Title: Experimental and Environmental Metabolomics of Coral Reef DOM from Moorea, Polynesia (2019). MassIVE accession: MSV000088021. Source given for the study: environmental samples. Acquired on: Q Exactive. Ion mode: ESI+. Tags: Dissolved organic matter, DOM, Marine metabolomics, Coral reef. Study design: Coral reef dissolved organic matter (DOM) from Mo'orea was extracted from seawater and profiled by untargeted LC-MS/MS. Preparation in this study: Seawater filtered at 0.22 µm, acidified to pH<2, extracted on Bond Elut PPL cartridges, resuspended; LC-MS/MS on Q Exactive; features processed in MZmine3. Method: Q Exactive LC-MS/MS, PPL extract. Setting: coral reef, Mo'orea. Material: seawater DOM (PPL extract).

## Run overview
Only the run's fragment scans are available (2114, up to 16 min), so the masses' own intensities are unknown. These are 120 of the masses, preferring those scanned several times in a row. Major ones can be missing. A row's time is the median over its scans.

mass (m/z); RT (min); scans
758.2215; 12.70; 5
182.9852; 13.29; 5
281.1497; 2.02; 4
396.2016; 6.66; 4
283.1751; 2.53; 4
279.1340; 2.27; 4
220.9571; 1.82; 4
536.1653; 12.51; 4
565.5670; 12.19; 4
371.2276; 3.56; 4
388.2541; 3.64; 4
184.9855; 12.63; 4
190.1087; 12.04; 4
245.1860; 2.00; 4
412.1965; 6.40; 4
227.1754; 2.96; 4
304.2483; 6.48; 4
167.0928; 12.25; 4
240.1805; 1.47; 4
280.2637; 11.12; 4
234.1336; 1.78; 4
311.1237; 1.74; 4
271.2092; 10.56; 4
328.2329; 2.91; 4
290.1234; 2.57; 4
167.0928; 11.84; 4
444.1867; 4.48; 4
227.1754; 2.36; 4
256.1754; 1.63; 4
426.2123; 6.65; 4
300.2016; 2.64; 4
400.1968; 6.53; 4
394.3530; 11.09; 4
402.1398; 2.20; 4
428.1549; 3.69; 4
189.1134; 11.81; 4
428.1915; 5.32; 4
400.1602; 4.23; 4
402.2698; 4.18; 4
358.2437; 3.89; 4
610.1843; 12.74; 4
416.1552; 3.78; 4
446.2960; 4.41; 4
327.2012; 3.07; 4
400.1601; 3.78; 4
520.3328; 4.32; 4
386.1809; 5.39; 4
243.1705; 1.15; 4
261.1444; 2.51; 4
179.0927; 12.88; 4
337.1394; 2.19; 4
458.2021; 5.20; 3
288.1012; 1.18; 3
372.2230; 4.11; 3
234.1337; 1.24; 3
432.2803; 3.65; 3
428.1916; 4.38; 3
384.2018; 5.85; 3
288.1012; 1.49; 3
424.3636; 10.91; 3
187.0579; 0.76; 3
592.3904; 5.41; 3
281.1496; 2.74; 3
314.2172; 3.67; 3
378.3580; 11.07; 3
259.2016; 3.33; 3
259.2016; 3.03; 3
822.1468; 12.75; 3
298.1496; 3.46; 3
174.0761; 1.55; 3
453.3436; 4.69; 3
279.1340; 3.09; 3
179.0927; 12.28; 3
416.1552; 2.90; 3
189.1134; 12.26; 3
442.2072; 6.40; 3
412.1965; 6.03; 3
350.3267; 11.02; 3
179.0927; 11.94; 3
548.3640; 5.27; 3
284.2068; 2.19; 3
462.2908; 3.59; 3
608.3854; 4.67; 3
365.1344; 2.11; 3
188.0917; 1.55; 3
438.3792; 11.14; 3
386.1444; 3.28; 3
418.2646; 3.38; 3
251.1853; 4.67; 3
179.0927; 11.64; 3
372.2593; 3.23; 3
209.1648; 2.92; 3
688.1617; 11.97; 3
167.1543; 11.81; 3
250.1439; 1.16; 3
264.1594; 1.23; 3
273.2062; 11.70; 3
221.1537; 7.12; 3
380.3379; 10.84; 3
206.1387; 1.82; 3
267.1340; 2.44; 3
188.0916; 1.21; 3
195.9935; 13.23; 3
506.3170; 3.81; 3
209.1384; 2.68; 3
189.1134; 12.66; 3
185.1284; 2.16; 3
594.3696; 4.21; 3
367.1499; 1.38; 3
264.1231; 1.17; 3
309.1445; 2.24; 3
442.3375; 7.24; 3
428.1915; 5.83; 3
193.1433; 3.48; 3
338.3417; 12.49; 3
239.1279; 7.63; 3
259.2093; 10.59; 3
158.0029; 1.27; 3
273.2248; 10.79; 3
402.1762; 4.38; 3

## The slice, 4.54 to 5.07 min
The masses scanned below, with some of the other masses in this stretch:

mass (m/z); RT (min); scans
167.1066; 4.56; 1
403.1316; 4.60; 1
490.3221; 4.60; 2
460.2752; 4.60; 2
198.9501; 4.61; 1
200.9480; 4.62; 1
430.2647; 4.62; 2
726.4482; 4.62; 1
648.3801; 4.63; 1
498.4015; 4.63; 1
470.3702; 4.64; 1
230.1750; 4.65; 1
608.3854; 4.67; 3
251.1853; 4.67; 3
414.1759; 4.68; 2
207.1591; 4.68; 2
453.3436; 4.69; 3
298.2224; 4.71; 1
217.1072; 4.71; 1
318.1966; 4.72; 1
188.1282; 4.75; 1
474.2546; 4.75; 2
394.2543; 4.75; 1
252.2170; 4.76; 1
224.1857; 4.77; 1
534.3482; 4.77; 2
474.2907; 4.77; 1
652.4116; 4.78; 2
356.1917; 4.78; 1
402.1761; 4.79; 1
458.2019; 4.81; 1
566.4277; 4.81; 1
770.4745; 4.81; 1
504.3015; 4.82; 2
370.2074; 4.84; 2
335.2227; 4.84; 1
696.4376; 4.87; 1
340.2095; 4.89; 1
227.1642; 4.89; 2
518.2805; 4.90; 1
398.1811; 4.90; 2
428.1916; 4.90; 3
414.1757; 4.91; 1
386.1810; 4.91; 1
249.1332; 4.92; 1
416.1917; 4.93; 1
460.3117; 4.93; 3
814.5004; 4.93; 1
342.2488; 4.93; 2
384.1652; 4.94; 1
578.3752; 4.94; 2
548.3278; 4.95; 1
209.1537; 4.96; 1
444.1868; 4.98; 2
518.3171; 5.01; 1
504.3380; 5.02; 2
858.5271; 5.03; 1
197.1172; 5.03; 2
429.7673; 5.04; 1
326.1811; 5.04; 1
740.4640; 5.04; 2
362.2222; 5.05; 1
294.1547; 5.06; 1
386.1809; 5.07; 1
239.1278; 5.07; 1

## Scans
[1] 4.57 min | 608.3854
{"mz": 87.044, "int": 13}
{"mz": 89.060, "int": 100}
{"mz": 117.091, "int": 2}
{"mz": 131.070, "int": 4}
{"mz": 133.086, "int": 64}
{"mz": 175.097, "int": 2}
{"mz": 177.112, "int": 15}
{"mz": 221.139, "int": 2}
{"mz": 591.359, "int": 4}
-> [M+NH4]+ of C26H54O14. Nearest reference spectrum HO-PEG13-OH, OCCOCCOCCOCCOCCOCCOCCOCCOCCOCCOCCOCCOCCO; the fit is partial, so an isomer is as likely.

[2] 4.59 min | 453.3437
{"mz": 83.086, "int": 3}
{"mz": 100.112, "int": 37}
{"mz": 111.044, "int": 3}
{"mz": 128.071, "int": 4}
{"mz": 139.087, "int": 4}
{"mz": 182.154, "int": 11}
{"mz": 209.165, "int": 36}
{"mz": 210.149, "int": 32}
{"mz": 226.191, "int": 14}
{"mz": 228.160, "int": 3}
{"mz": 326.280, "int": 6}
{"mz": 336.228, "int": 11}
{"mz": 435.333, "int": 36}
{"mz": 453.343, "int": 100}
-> Composition C24H45N4O4+; not identified further. Likely class: Lactams.

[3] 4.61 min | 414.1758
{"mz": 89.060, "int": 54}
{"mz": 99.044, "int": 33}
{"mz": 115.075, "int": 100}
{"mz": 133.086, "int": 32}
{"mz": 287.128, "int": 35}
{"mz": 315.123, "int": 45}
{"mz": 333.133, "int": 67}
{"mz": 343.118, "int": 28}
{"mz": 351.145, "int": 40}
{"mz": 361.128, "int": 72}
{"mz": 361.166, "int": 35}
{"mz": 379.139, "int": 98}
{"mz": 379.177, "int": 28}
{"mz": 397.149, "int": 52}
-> C19H28NO9+; most likely C19H24O9 as [M+NH4]+. No structure assigned.

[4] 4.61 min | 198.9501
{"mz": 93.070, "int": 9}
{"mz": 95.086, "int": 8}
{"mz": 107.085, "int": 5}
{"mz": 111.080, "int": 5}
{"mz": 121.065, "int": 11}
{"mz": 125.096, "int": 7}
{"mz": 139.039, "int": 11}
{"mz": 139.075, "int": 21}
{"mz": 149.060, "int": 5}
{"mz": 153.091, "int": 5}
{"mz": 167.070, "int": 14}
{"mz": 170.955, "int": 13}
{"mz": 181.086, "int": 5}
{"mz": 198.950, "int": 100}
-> Precursor loses CO to 170.955. Best ion formula, uncertain: C6H4BrN2O+. Another ion of the same compound would help confirm this.

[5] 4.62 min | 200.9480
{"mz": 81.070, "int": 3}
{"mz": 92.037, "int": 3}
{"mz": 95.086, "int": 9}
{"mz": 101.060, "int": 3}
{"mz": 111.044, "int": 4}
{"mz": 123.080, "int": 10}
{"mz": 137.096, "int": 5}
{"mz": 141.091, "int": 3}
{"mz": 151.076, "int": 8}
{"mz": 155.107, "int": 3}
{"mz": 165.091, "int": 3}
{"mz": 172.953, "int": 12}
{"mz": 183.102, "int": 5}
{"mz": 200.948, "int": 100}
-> Precursor loses CO to 172.953. No formula scored well. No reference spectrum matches.

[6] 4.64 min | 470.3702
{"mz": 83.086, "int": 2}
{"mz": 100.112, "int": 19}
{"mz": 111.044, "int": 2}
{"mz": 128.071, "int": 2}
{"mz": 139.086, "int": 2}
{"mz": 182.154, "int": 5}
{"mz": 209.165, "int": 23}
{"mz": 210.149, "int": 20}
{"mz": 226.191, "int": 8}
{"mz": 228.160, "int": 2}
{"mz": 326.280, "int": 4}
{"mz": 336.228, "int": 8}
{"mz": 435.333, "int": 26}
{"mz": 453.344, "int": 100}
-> Precursor loses NH3 to 453.344, H2O + NH3 to 435.333. Peaks explained: 453.344 C24H45N4O4+, 435.333 C24H43N4O3+, 226.191 C12H24N3O+, 210.149 C12H20NO2+, 209.165 C12H21N2O+, 100.112 C6H14N+. [M+NH4]+ of C24H44N4O4; best candidate, uncertain: O=C1CCCCC(=O)NCCCCCCNC(=O)CCCCC(=O)NCCCCCCN1. Likely class: Lactams.
Chance of each structure for C24H44N4O4 [M+NH4]+:
- O=C1CCCCC(=O)NCCCCCCNC(=O)CCCCC(=O)NCCCCCCN1 (0.68)
- none of these (0.32)

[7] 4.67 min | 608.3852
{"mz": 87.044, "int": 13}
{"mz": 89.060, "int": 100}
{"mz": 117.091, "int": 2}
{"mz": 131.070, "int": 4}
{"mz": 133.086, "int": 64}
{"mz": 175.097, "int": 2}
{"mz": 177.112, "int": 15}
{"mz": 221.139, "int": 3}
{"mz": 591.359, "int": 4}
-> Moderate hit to HO-PEG13-OH, OCCOCCOCCOCCOCCOCCOCCOCCOCCOCCOCCOCCOCCO; C26H54O14 as [M+NH4]+. The formula is firmer than the structure.

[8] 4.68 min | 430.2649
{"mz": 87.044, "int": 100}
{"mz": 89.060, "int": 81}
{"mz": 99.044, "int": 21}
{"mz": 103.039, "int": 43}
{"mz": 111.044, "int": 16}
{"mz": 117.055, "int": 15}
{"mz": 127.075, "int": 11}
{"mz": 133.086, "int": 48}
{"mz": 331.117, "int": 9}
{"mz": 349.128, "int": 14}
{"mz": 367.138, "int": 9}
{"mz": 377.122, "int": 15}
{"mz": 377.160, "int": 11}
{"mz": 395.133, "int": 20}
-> Fragment formulas: 133.086 C6H13O3+, 103.039 C4H7O3+, 89.060 C4H9O2+, 87.044 C4H7O2+. C18H40NO10+; most likely C18H36O10 as [M+NH4]+. No structure assigned.

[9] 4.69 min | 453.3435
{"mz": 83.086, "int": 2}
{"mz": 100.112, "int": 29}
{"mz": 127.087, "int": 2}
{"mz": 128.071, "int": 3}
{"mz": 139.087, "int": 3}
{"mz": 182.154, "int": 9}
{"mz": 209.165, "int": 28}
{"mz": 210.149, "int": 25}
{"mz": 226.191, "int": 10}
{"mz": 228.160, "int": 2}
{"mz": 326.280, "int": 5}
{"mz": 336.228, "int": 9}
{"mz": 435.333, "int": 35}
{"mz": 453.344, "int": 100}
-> Comes out with scan 6, and the two masses fit one molecule, C24H44N4O4, as [M+NH4]+ there and [M+H]+ here. That would make the ion C24H45N4O4+.

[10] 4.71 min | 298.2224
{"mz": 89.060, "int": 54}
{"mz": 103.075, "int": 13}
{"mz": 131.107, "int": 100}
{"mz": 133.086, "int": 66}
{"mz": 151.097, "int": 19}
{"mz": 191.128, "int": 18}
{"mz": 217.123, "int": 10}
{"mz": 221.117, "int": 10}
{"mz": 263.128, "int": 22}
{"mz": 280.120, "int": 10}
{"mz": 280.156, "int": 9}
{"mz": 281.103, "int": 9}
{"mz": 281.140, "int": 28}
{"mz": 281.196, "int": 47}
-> Precursor loses NH3 to 281.196. Best ion formula, uncertain: C13H32NO6+.

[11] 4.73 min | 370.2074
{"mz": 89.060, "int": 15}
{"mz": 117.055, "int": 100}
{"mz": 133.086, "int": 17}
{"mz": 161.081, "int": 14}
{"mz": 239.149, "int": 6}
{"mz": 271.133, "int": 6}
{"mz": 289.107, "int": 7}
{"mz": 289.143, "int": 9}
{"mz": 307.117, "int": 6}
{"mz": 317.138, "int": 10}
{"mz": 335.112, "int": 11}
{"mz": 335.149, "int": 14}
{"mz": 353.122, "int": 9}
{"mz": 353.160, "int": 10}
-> C15H32NO9+; most likely C15H28O9 as [M+NH4]+. No structure assigned. Likely class: Carboxylic acids and derivatives.
Chance of each structure for C15H28O9 [M+NH4]+:
- COC(=O)CCOCCOCCOCCOCCOCC(=O)OC (0.05)
- COC(=O)COCCOCCOCCOCCOCCOC(C)=O (0.05)
- COC(=O)CCOCCOCCOCCOCCOCCC(=O)O (0.04)
- none of these (0.86)

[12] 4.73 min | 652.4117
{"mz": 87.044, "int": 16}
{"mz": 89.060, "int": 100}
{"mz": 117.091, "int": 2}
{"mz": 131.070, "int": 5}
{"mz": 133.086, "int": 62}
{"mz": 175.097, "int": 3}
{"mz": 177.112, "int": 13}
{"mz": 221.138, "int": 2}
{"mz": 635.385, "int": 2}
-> C28H58O15, [M+NH4]+: HO-PEG14-OH or an isomer (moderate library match). OCCOCCOCCOCCOCCOCCOCCOCCOCCOCCOCCOCCOCCOCCO

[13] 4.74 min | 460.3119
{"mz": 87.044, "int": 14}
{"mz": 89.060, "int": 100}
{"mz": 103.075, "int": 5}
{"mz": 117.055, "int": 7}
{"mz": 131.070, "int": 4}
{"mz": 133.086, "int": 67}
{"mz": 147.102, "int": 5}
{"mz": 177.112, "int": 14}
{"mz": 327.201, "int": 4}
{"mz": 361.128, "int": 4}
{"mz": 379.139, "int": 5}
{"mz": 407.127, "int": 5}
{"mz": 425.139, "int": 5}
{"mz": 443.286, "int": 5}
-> C20H46NO10+; most likely C20H42O10 as [M+NH4]+. No structure assigned. Likely class: Organooxygen compounds.

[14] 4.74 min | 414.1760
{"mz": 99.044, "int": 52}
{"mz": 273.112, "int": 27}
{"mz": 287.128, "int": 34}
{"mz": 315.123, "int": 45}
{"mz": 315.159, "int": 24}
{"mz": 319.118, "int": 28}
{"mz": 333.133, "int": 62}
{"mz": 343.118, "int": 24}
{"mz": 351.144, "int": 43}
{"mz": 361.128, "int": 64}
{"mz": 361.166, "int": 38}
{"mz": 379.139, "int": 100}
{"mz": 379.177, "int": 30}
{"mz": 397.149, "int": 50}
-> Assigned product ions: 379.139 C19H23O8+, 361.128 C19H21O7+, 333.133 C18H21O6+, 99.044 C5H7O2+. C19H28NO9+; most likely C19H24O9 as [M+NH4]+. No structure assigned.

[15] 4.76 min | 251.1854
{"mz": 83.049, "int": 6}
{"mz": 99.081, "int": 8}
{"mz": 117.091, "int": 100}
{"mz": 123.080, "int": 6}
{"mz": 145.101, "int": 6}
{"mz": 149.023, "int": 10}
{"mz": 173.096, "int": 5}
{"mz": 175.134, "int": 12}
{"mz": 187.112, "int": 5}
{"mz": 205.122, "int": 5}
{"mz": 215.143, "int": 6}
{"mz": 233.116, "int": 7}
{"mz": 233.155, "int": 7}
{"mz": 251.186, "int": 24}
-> C12H27O5+; most likely C12H26O5 as [M+H]+. No structure assigned. Likely class: Organooxygen compounds.

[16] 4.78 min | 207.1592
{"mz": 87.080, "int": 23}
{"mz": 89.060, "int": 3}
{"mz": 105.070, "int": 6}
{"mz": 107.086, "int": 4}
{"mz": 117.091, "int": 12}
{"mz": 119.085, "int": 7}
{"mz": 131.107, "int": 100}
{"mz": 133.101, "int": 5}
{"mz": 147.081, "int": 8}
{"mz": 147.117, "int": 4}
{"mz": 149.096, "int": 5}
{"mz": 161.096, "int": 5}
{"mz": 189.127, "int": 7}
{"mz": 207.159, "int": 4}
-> C10H23O4+; most likely C10H22O4 as [M+H]+. No structure assigned. Likely class: Organooxygen compounds.
Chance of each structure for C10H22O4 [M+H]+:
- COCC(C)OCC(C)OCC(C)O (0.16)
- 3-[3-(3-methoxypropoxy)propoxy]propan-1-ol, COCCCOCCCOCCCO (0.04)
- none of these (0.80)

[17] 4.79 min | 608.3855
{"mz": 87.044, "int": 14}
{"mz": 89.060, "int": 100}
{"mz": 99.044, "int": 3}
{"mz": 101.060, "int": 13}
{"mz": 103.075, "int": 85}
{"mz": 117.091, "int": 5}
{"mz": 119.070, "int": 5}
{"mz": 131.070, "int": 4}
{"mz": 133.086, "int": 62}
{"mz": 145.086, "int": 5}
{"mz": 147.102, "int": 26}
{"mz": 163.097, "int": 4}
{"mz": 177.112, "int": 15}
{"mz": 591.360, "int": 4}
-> Assigned product ions: 103.075 C5H11O2+, 89.060 C4H9O2+. C26H58NO14+; most likely C26H54O14 as [M+NH4]+. No structure assigned. Likely class: Glycerolipids.
Chance of each structure for C26H54O14 [M+NH4]+:
- HO-PEG13-OH, OCCOCCOCCOCCOCCOCCOCCOCCOCCOCCOCCOCCOCCO (0.11)
- COCCOCCOCCOCCOCCOCCOCCOCCOCCOCCOCCOCC(O)CO (0.08)
- none of these (0.81)

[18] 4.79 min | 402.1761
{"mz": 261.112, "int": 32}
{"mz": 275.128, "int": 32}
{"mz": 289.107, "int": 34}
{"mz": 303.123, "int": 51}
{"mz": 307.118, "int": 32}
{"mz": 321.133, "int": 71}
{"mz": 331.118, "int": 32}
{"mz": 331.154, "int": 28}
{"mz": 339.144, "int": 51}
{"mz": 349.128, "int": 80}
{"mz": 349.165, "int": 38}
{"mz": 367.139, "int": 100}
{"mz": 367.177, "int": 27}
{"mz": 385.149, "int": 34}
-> C18H28NO9+; most likely C18H24O9 as [M+NH4]+. No structure assigned.

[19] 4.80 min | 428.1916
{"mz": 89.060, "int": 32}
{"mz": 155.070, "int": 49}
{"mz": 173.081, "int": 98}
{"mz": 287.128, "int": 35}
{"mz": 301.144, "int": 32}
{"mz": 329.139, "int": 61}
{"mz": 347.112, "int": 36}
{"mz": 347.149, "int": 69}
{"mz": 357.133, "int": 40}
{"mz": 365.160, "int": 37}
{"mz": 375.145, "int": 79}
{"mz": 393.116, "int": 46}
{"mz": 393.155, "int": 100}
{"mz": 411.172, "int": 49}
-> C20H30NO9+; most likely C20H26O9 as [M+NH4]+. No structure assigned.

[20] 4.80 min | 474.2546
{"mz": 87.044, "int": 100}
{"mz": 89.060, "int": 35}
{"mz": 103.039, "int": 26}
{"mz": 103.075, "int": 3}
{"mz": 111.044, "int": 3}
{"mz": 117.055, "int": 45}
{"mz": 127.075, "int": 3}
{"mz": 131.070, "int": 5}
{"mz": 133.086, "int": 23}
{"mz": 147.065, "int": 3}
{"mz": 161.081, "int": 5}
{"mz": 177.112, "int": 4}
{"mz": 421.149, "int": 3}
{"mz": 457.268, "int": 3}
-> Assigned product ions: 117.055 C5H9O3+, 89.060 C4H9O2+, 87.044 C4H7O2+. C19H40NO12+; most likely C19H36O12 as [M+NH4]+. No structure assigned. Likely class: Carboxylic acids and derivatives.
Chance of each structure for C19H36O12 [M+NH4]+:
- COC(=O)COCCOCCOCCOCCOCCOCCOCCOCC(=O)O (0.46)
- none of these (0.54)

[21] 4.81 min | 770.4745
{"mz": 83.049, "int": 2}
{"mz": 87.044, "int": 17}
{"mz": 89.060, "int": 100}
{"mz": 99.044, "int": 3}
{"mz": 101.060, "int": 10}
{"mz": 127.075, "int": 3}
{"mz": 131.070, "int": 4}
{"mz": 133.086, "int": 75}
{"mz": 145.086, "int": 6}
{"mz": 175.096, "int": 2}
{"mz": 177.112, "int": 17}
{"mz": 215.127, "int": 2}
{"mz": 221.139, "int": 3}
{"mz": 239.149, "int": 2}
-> Assigned product ions: 177.112 C8H17O4+, 133.086 C6H13O3+, 89.060 C4H9O2+. C33H72NO18+; most likely C33H68O18 as [M+NH4]+. No structure assigned.
Chance of each structure for C33H68O18 [M+NH4]+:
- OCCOCCOCCOCCOCCOCC(COCCOCCOCCOCCOCCO)OCCOCCOCCOCCOCCO (0.13)
- none of these (0.87)

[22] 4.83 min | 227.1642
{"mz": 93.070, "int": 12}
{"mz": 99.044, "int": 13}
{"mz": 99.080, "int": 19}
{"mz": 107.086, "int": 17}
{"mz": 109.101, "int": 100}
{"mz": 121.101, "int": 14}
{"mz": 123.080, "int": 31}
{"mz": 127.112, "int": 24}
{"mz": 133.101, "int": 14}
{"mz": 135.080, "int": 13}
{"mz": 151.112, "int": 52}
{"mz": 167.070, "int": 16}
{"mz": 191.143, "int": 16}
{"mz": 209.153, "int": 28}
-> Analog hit: 7-methylidene-10-oxo-4-propan-2-ylundec-5-enoic acid | C=C(C=CC(CCC(=O)O)C(C)C)CCC(C)=O | [M+H]+ | delta -26.0157 | -C2H2. Ion C13H23O3+, neutral C13H22O3. The link is tentative.

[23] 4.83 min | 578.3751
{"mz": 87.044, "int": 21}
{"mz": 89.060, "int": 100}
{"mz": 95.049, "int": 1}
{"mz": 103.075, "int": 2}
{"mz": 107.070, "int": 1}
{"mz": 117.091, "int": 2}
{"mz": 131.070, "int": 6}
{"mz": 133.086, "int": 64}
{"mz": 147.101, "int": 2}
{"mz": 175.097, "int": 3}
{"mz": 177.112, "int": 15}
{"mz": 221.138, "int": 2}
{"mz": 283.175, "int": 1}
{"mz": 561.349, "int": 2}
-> C25H56NO13+; most likely C25H52O13 as [M+NH4]+. No structure assigned. Likely class: Organooxygen compounds.

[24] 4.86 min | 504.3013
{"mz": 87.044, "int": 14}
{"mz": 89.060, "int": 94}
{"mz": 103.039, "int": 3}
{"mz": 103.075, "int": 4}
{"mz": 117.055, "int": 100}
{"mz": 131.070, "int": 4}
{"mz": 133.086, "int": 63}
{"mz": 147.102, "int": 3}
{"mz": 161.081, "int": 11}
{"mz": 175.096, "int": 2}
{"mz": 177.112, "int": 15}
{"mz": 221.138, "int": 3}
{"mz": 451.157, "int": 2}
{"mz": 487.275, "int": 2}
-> Level 3: related to the [M+NH4]+ ion of undecaethylene glycol, OCCOCCOCCOCCOCCOCCOCCOCCOCCOCCOCCO, with -CH4 (-16.0313 Da). That gives C21H42O12 ([M+NH4]+). The link is tentative.

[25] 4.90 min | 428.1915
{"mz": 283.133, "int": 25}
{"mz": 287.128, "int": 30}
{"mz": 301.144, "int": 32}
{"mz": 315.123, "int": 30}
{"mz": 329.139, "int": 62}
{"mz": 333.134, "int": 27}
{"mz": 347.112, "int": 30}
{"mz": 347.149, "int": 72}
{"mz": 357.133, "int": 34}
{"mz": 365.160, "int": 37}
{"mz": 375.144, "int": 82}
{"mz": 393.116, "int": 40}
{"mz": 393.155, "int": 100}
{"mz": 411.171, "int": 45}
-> C20H30NO9+; most likely C20H26O9 as [M+NH4]+. No structure assigned.

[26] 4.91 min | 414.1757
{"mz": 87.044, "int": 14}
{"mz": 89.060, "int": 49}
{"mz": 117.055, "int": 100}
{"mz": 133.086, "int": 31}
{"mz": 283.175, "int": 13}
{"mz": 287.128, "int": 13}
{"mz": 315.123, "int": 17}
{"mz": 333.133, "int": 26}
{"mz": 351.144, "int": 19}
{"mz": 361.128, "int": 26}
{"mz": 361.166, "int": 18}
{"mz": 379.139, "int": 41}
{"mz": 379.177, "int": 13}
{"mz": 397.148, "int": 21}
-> Assigned ions: 379.139 C19H23O8+, 133.086 C6H13O3+, 117.055 C5H9O3+, 89.060 C4H9O2+. C19H28NO9+; most likely C19H24O9 as [M+NH4]+. No structure assigned.

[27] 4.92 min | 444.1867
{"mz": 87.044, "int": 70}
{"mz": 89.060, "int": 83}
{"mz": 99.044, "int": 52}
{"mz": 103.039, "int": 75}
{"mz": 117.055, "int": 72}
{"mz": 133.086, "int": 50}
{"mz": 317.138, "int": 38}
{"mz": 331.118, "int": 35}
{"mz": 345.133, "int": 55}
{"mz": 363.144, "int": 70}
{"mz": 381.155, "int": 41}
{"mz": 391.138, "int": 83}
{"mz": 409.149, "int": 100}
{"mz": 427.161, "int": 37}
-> Peaks explained: 409.149 C20H25O9+, 391.138 C20H23O8+, 89.060 C4H9O2+. C20H30NO10+; most likely C20H26O10 as [M+NH4]+. No structure assigned.

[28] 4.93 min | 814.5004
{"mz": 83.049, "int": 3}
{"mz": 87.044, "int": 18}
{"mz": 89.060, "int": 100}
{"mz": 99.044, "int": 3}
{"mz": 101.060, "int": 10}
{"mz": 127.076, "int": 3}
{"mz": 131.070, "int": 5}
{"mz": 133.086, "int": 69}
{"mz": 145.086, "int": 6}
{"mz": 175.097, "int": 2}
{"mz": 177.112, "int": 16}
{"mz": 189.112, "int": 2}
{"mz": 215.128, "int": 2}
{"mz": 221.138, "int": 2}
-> C35H76NO19+; most likely C35H72O19 as [M+NH4]+. No structure assigned.
Chance of each structure for C35H72O19 [M+NH4]+:
- OCCOCCOCCOCCOCCOCCOCCOCCOCCOCCOCCOCCOCCOCCOCCOCCOCC(O)CO (in silico) (0.08)
- OCCOCCOCCOCCOCC(COCCOCCOCCO)(COCCOCCOCCOCCO)COCCOCCOCCOCCO (0.05)
- none of these (0.87)

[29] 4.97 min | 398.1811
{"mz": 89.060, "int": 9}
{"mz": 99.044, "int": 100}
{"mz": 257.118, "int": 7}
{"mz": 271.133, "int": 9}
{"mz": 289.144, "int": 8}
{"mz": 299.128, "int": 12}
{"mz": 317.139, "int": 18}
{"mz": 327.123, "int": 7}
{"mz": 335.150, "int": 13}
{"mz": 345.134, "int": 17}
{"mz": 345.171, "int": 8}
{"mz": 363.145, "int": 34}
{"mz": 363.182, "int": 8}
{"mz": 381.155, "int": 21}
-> C19H28NO8+; most likely C19H24O8 as [M+NH4]+. No structure assigned.

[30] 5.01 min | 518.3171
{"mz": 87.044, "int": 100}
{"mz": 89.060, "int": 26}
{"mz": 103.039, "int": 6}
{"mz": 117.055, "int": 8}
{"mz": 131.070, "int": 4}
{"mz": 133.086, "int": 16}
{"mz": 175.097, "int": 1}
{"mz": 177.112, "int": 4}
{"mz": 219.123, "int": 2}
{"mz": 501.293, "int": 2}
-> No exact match. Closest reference: undecaethylene glycol, OCCOCCOCCOCCOCCOCCOCCOCCOCCOCCOCCO ([M+NH4]+ 520.3328), shifted by -2.0157 (-H2). Likely C22H44O12, observed as [M+NH4]+. Treat the relationship as a lead only.

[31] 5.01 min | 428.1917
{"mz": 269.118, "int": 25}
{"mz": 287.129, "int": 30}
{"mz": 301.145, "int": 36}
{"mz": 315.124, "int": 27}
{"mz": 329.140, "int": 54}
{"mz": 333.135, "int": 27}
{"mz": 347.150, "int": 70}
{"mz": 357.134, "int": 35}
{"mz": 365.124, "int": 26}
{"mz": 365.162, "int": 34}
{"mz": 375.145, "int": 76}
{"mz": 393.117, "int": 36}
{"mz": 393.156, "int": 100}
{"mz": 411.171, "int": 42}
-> C20H30NO9+; most likely C20H26O9 as [M+NH4]+. No structure assigned.

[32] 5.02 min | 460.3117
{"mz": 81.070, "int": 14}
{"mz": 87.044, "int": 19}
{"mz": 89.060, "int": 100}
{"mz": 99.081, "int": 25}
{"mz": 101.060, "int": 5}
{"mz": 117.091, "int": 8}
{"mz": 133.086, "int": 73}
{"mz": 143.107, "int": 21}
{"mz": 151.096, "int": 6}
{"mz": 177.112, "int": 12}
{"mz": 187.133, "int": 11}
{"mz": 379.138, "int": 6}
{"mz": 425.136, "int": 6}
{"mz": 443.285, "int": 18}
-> Assigned ions: 133.086 C6H13O3+, 99.081 C6H11O+, 89.060 C4H9O2+. C20H46NO10+; most likely C20H42O10 as [M+NH4]+. No structure assigned. Likely class: Organooxygen compounds.

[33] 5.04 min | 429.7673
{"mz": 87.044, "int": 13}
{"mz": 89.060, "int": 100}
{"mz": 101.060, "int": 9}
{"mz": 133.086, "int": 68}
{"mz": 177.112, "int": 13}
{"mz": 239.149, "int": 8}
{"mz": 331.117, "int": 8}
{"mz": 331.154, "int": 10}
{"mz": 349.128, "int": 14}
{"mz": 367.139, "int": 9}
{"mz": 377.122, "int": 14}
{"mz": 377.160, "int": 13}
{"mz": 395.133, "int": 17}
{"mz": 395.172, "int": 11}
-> Fragments with one fitting formula: 133.086 C6H13O3+, 101.060 C5H9O2+, 89.060 C4H9O2+, 87.044 C4H7O2+. Commonly read as 133.086 (polyethylene glycol unit), 89.060 (polyethylene glycol unit), though other structures fit. No formula scored well. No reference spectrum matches.

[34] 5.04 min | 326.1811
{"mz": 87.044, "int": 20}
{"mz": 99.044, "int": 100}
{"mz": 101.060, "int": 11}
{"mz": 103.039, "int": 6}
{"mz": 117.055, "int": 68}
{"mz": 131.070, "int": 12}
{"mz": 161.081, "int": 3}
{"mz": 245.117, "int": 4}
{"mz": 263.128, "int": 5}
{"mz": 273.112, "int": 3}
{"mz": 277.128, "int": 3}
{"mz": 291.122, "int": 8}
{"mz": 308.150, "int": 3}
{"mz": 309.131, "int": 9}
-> C13H28NO8+; most likely C13H24O8 as [M+NH4]+. No structure assigned.

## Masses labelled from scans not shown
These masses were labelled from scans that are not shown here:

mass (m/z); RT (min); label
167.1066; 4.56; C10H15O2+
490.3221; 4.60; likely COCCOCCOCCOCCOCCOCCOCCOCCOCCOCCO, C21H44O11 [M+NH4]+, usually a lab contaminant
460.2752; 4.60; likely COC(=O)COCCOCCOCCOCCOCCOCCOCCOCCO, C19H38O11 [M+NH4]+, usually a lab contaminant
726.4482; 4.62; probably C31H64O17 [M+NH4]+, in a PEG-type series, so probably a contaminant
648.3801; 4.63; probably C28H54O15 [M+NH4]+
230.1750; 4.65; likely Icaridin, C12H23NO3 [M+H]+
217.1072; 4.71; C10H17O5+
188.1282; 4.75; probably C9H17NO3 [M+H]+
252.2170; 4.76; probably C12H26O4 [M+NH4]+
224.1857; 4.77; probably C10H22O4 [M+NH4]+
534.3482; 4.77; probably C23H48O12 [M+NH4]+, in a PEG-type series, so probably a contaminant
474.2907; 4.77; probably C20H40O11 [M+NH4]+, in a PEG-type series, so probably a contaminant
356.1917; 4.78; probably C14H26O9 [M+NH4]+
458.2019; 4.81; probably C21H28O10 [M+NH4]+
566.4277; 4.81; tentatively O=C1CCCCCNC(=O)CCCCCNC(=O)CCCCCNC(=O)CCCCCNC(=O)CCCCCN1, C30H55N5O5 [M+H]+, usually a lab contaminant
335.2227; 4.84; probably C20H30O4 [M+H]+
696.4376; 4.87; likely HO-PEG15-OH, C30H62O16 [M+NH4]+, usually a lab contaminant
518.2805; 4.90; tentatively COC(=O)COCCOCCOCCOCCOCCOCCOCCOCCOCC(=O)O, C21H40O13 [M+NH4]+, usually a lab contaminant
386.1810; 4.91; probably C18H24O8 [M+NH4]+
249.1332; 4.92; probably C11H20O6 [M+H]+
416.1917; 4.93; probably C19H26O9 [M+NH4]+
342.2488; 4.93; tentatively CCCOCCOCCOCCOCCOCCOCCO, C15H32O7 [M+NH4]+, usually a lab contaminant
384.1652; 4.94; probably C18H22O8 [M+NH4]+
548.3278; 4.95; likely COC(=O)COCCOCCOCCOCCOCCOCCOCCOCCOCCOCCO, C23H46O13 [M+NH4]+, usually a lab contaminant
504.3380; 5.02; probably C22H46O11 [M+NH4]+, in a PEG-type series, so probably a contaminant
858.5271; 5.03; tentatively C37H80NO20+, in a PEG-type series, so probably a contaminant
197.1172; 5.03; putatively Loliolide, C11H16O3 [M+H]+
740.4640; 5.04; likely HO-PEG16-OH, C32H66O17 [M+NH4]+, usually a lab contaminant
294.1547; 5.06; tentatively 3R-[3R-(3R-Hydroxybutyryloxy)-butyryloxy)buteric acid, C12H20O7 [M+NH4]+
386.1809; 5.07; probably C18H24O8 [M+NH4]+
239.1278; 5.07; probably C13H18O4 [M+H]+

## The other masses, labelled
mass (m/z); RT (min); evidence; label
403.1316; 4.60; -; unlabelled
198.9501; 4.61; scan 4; tentatively C6H4BrN2O+
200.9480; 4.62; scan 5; unlabelled
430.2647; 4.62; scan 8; probably C18H36O10 [M+NH4]+, in a PEG-type series, so probably a contaminant
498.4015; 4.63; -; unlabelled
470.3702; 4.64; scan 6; tentatively O=C1CCCCC(=O)NCCCCCCNC(=O)CCCCC(=O)NCCCCCCN1, C24H44N4O4 [M+NH4]+, usually a lab contaminant
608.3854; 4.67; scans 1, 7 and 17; tentatively HO-PEG13-OH or an isomer, C26H54O14 [M+NH4]+, usually a lab contaminant
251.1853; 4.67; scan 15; probably C12H26O5 [M+H]+
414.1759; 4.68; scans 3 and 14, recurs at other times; probably C19H24O9 [M+NH4]+ (perhaps background, or a peak's tail)
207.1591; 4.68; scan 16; probably C10H22O4 [M+H]+
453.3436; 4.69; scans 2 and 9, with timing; probably [M+H]+ of the molecule that gives 470.3702 (tentatively O=C1CCCCC(=O)NCCCCCCNC(=O)CCCCC(=O)NCCCCCCN1), usually a lab contaminant
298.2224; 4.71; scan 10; tentatively C13H32NO6+, in a PEG-type series, so probably a contaminant
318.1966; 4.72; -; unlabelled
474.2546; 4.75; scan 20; probably C19H36O12 [M+NH4]+
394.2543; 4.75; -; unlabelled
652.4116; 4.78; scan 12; tentatively HO-PEG14-OH or an isomer, C28H58O15 [M+NH4]+, usually a lab contaminant
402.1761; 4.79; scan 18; probably C18H24O9 [M+NH4]+
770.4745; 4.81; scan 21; probably C33H68O18 [M+NH4]+, in a PEG-type series, so probably a contaminant
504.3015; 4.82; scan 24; probably C21H42O12 [M+NH4]+, in a PEG-type series, so probably a contaminant
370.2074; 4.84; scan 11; probably C15H28O9 [M+NH4]+
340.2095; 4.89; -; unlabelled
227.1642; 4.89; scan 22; probably C13H22O3 [M+H]+
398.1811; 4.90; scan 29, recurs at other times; probably C19H24O8 [M+NH4]+ (perhaps background, or a peak's tail)
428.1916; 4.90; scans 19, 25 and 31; probably C20H26O9 [M+NH4]+
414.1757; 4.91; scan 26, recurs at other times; probably C19H24O9 [M+NH4]+ (perhaps background, or a peak's tail)
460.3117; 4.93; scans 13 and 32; probably C20H42O10 [M+NH4]+, in a PEG-type series, so probably a contaminant
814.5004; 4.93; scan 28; probably C35H72O19 [M+NH4]+, in a PEG-type series, so probably a contaminant
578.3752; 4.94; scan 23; probably C25H52O13 [M+NH4]+, in a PEG-type series, so probably a contaminant
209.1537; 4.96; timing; probably [M+H-H2O]+ of the molecule that gives 227.1642 (C13H22O3)
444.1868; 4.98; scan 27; probably C20H26O10 [M+NH4]+
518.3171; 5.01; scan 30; probably C22H44O12 [M+NH4]+, in a PEG-type series, so probably a contaminant
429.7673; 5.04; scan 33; unlabelled
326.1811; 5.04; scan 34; probably C13H24O8 [M+NH4]+
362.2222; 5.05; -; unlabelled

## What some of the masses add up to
- At 4.64 min, 2 masses probably come from one molecule, tentatively O=C1CCCCC(=O)NCCCCCCNC(=O)CCCCC(=O)NCCCCCCN1 (C24H44N4O4), usually a lab contaminant: 470.3702 [M+NH4]+ and 453.3436 [M+H]+.
- At 4.89 min, 2 masses probably come from one molecule, C13H22O3: 227.1642 [M+H]+ and 209.1537 [M+H-H2O]+.